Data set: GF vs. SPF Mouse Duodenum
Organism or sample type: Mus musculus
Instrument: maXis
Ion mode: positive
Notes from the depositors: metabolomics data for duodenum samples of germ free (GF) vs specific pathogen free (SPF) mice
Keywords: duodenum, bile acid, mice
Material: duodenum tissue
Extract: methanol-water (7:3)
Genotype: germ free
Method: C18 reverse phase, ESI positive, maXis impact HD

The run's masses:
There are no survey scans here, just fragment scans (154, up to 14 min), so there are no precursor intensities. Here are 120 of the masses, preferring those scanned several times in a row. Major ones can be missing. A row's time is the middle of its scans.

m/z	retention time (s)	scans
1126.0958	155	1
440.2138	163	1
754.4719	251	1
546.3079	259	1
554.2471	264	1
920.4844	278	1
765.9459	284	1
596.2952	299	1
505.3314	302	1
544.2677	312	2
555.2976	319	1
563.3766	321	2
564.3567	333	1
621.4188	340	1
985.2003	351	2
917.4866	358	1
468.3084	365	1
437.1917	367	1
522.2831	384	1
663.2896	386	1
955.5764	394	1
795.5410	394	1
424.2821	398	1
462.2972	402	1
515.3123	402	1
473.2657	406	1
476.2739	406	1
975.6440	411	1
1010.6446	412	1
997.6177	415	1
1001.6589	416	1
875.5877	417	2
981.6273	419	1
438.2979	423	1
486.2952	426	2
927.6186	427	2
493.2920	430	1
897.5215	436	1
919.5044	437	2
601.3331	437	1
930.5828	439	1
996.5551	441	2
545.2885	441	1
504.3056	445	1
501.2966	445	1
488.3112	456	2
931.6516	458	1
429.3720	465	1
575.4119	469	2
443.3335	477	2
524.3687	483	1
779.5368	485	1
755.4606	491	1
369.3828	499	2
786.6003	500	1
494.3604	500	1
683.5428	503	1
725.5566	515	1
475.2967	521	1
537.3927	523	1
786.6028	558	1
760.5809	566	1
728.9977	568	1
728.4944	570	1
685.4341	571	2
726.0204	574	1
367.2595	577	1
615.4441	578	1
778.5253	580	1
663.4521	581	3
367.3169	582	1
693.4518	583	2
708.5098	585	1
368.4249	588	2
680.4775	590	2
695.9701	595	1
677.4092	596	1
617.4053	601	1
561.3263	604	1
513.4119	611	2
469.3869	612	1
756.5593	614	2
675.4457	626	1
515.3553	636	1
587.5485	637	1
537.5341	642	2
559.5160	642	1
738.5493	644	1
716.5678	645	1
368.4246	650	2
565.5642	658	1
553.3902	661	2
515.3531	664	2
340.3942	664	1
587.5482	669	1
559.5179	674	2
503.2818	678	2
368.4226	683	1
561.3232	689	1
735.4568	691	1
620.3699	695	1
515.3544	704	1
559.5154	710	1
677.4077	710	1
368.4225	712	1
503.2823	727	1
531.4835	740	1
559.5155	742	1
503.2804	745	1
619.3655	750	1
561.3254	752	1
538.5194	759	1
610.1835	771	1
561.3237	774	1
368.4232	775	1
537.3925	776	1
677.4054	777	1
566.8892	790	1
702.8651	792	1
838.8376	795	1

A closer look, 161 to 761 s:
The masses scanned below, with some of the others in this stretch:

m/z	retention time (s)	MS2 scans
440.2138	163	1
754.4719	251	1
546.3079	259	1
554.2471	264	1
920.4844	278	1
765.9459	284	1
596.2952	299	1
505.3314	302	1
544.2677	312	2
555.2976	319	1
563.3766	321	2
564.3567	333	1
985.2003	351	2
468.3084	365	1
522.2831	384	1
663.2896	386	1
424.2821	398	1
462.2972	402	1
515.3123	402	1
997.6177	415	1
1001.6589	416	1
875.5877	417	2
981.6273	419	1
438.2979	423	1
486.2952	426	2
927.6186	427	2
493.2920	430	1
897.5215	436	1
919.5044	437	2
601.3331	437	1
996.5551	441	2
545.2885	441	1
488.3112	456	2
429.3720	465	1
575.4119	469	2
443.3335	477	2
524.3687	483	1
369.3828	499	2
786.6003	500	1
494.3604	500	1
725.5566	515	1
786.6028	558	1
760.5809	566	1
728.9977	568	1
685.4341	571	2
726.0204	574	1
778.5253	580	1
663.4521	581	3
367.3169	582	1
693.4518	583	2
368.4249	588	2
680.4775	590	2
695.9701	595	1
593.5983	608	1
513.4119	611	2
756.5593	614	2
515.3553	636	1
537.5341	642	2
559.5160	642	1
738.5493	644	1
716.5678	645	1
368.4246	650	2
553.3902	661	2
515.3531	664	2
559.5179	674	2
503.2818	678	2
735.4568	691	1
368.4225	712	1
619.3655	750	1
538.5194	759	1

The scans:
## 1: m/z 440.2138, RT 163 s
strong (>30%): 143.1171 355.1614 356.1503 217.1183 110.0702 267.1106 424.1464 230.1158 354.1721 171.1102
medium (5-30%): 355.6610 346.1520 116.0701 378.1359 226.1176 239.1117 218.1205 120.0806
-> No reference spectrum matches. Formula: undetermined. Low-mass fragments fit 120.0806 C8H10N+, 116.0701 C5H10NO2+. Possible markers: 120.0806 (phenylalanine immonium).

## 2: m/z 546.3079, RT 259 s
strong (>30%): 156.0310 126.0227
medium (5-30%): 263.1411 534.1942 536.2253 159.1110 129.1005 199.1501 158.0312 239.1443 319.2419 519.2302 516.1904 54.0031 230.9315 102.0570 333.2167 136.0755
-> Ion formula probably C27H48NO8S+. This scan alone may not settle the call.

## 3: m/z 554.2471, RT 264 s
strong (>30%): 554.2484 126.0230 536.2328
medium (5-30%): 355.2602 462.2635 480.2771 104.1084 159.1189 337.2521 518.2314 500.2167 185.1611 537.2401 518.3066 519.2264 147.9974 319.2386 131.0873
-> The ion is best explained as C26H33FN9O2S+.
Annotated peaks:
- 126.0230: C5H3FN2O+•
- 131.0873: C7H12FO+
- 147.9974: C3H3FN3OS+
- 159.1189: C9H16FO+
- 355.2602: C20H31N6+
- 462.2635: C25H31FN8+•
- 480.2771: C25H33FN8O+•
- 519.2264: C26H31N8O2S+
- 536.2328: C26H31FN9OS+
- 554.2484: C26H33FN9O2S+ precursor

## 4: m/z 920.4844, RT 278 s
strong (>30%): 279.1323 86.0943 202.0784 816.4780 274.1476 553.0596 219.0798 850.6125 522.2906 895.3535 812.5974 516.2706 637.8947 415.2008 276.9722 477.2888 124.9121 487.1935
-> Ion formula probably C44H74NO19+.

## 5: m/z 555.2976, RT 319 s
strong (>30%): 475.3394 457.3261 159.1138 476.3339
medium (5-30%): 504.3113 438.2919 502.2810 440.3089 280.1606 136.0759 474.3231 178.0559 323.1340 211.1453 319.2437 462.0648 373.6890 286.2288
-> Composition C27H48NaO8S+; not identified further. This scan alone may not settle the call.

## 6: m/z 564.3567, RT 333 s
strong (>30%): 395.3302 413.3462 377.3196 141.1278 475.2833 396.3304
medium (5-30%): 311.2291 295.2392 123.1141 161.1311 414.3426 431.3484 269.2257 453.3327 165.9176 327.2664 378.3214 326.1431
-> Ion formula probably C28H54NO8S+. This ion alone may not settle the call.

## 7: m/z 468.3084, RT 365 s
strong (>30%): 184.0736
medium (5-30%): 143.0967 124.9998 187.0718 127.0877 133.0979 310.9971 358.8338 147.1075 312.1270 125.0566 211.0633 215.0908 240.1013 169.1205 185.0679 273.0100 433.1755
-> Ion formula probably C22H47NO7P+.

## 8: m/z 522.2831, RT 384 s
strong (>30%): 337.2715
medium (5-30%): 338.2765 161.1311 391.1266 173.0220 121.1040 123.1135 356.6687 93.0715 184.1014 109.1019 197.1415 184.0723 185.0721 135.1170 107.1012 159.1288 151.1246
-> Ion formula probably C24H45NO9P+.

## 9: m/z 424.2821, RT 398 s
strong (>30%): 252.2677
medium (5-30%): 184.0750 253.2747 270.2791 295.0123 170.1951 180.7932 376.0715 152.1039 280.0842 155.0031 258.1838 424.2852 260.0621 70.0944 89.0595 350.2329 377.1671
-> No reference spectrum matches. Candidate ion formulas, none certain: C20H43NO6P+, score 0.12. Low-mass fragments fit 89.0595 C4H9O2+.

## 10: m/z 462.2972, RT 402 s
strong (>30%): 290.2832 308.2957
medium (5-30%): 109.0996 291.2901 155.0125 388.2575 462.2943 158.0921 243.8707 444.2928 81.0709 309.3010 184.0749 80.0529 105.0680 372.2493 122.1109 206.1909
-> Ion formula probably C23H45NO6P+.
Annotated peaks:
- 81.0709: C6H9+
- 184.0749: C12H10NO+
- 206.1909: C14H24N+
- 290.2832: C20H36N+
- 308.2957: C20H38NO+
- 372.2493: C16H39NO6P+
- 462.2943: C23H45NO6P+ precursor

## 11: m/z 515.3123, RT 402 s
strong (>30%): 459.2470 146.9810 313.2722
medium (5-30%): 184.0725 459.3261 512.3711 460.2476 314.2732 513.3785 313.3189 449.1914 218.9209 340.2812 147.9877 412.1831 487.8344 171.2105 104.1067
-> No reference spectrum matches. Formula: undetermined. Low-mass fragments fit 171.2105 C12H27+, 104.1067 C5H14NO+.

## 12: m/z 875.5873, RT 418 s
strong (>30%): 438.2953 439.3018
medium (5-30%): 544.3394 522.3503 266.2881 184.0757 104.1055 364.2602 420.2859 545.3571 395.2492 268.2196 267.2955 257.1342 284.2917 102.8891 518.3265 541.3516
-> Ion formula probably C42H89N2O12P2+. This ion alone may not settle the call.
Annotated peaks:
- 184.0757: C12H10NO+
- 364.2602: C18H39NO4P+
- 420.2859: C21H43NO5P+
- 545.3571: C24H54N2O9P+

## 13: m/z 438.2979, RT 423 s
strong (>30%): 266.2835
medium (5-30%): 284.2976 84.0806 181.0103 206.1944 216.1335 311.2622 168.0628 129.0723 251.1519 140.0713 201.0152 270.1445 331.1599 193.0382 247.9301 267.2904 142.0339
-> Ion formula probably C21H45NO6P+.
Annotated peaks:
- 84.0806: C5H10N+
- 140.0713: C7H10NO2+
- 266.2835: C18H36N+
Structure candidates for C21H44NO6P [M+H]+, most likely first:
- CCCCCCCCCCCCCCCC(O)C(COP(=O)(O)OC)NC(C)=O: 15%
- not listed: 85%

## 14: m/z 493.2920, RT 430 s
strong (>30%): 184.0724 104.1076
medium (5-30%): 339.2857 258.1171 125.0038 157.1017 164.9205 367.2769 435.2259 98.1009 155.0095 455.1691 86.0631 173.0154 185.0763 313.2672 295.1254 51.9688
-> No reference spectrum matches. Formula: undetermined. Low-mass fragments fit 157.1017 C12H13+, 104.1076 C5H14NO+. Possible markers: 104.1076 (choline).

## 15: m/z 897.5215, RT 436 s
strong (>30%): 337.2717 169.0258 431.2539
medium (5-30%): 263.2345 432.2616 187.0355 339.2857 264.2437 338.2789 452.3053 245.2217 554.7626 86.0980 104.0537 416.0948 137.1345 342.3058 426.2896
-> Ion formula probably C44H83O14P2+. This ion alone may not settle the call.

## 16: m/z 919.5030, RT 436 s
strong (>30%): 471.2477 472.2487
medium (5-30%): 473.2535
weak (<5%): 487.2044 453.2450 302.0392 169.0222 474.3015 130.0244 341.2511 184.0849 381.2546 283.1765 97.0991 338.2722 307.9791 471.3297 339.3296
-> Ion formula probably C44H82NaO14P2+. This ion alone may not settle the call.
Annotated peaks:
- 471.2477: C22H41NaO7P+

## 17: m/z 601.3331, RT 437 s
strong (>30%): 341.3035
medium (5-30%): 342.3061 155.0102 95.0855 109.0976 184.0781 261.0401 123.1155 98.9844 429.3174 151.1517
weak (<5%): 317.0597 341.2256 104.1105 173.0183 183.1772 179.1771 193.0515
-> Probably LPI 18:0, C27H53O12P, as [M+H]+.
Annotated peaks:
- 95.0855: C7H11+
- 98.9844: H4O4P+
- 155.0102: C3H8O5P+
- 261.0401: C13H9O6+
- 341.3035: C21H41O3+

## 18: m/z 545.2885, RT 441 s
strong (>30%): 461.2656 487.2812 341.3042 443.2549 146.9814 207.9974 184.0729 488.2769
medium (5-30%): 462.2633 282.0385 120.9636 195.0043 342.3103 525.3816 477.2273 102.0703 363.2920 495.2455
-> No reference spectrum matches. Formula: undetermined. Mass differences fit C5H8 to 477.2273.

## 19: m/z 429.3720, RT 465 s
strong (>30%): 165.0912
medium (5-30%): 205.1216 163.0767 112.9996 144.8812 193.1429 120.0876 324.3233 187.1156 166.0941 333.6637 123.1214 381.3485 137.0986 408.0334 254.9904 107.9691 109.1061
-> Composition C29H49O2+; not identified further.
Annotated peaks:
- 165.0912: C10H13O2+
- 205.1216: C13H17O2+

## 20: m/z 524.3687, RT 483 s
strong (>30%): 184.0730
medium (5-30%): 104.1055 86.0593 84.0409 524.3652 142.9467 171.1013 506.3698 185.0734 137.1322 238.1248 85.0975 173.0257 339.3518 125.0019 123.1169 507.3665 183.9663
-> Ion formula probably C26H55NO7P+. Class: Glycerophospholipids.
Annotated peaks:
- 86.0593: C4H8NO+
- 123.1169: C9H15+
- 137.1322: C10H17+
- 171.1013: C9H15O3+
- 184.0730: C5H15NO4P+
- 524.3652: C26H55NO7P+ precursor

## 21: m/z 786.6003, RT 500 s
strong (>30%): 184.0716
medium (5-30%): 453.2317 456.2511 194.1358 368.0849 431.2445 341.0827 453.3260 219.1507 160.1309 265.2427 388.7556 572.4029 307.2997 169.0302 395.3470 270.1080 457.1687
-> Ion formula probably C44H85NO8P+.

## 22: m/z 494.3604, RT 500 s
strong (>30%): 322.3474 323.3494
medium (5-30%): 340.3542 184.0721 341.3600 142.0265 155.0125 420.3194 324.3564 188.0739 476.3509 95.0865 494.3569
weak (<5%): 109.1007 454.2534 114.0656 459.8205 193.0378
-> Lipid LPE O-20:1 (C25H52NO6P, [M+H]+); chains and positions are not fixed.
Annotated peaks:
- 95.0865: C7H11+
- 109.1007: C8H13+
- 142.0265: C2H9NO4P+
- 322.3474: C22H44N+
- 476.3509: C25H51NO5P+
- 494.3569: C25H53NO6P+ precursor

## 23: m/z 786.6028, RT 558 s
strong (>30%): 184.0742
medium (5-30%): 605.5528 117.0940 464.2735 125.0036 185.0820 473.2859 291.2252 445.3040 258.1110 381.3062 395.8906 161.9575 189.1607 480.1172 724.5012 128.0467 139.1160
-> PC 36:2, C44H84NO8P, [M+H]+; phosphatidylcholine by its class-specific fragments.
Annotated peaks:
- 128.0467: C2H11NO3P+
- 184.0742: C5H15NO4P+
- 258.1110: C8H21NO6P+

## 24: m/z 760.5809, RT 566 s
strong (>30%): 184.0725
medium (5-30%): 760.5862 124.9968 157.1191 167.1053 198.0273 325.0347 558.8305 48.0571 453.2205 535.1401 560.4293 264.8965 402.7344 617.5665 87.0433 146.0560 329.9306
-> phosphatidylcholine; PC 34:1; C42H82NO8P; [M+H]+.
Annotated peaks:
- 87.0433: C4H7O2+
- 184.0725: C5H15NO4P+
- 760.5862: C42H83NO8P+ precursor

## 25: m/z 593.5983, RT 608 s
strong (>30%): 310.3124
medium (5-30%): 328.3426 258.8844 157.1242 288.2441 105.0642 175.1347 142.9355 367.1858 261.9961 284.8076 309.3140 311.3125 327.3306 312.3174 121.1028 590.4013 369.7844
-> Ion formula probably C38H77N2O2+.

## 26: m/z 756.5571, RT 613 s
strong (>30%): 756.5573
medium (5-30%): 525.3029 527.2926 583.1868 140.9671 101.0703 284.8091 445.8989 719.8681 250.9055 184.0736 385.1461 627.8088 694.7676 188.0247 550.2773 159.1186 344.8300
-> Lipid: PC 34:3 (C42H78NO8P, [M+H]+). Only the total of carbons and double bonds is known.
Annotated peaks:
- 184.0736: C5H15NO4P+
- 756.5573: C42H79NO8P+ precursor

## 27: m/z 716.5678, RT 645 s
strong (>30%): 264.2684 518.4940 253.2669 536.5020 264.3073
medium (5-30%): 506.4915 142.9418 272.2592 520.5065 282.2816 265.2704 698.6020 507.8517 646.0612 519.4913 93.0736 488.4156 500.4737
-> Probably HexCer 34:1;O3, C40H77NO9, as [M+H]+. Much of the strong signal is not assigned to this ion.

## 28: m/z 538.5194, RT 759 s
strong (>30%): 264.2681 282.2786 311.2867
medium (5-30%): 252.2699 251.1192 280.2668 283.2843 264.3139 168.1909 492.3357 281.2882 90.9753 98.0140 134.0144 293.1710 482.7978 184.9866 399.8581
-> Fragments are those of a ceramide. Mass fits Cer 18:1;O2/16:0, C34H67NO3, as [M+H]+.
Annotated peaks:
- 264.2681: C18H34N+
- 282.2786: C18H36NO+

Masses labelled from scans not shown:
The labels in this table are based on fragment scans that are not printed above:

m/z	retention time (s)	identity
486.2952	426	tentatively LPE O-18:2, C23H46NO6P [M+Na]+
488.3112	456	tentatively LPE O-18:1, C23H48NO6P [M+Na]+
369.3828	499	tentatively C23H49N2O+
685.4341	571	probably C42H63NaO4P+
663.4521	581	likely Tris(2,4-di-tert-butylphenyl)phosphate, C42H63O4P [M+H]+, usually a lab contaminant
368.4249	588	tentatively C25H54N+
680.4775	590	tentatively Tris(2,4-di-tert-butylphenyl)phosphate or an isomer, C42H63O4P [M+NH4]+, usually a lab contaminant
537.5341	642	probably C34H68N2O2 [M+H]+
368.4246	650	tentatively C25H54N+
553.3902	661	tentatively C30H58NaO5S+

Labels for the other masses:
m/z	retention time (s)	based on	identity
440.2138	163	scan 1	unknown
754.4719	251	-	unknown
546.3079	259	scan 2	tentatively C27H48NO8S+
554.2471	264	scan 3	C26H33FN9O2S+
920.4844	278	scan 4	tentatively C44H74NO19+
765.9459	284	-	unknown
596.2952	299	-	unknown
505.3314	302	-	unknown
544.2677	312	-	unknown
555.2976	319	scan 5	probably C27H48NaO8S+
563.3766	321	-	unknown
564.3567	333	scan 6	tentatively C28H54NO8S+
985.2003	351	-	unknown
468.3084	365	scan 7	tentatively C22H47NO7P+
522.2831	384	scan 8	tentatively C24H45NO9P+
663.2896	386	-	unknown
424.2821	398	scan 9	unknown
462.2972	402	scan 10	tentatively C23H45NO6P+
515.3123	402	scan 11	unknown
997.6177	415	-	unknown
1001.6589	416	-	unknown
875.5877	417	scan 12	tentatively C42H89N2O12P2+
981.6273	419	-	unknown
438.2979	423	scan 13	tentatively C21H45NO6P+
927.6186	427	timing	probably [2M+H]+ of the molecule that gives 486.2952 (tentatively LPE O-18:2)
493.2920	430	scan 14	unknown
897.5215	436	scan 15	tentatively C44H83O14P2+
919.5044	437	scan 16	tentatively C44H82NaO14P2+
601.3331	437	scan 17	likely LPI 18:0, C27H53O12P [M+H]+
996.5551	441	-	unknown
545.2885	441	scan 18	unknown
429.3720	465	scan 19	C29H49O2+
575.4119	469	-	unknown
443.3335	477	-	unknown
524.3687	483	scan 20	tentatively C26H55NO7P+
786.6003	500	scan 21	tentatively C44H85NO8P+
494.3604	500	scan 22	LPE O-20:1, C25H52NO6P [M+H]+
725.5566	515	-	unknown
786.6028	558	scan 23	PC 36:2, C44H84NO8P [M+H]+
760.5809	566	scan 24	PC 34:1, C42H82NO8P [M+H]+
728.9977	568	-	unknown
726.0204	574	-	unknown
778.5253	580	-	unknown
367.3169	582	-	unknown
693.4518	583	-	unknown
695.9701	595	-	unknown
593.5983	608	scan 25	tentatively C38H77N2O2+
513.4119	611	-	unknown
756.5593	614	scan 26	PC 34:3, C42H78NO8P [M+H]+
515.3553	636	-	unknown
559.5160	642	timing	probably [M+Na]+ of the molecule that gives 537.5341 (C34H68N2O2)
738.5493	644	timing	probably [M+Na]+ of the molecule that gives 716.5678 (likely HexCer 34:1;O3)
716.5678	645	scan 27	likely HexCer 34:1;O3, C40H77NO9 [M+H]+ (the spectrum may be mixed)
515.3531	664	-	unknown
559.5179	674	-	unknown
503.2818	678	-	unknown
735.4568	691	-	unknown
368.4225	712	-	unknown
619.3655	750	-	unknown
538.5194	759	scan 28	Cer 18:1;O2/16:0, C34H67NO3 [M+H]+

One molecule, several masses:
- At 426 s, 2 masses probably come from one molecule, tentatively LPE O-18:2 (C23H46NO6P): 486.2952 [M+Na]+ and 927.6186 [2M+H]+.
- At 642 s, 2 masses probably come from one molecule, C34H68N2O2: 537.5341 [M+H]+ and 559.5160 [M+Na]+.
- At 645 s, 2 masses probably come from one molecule, likely HexCer 34:1;O3 (C40H77NO9): 716.5678 [M+H]+ and 738.5493 [M+Na]+.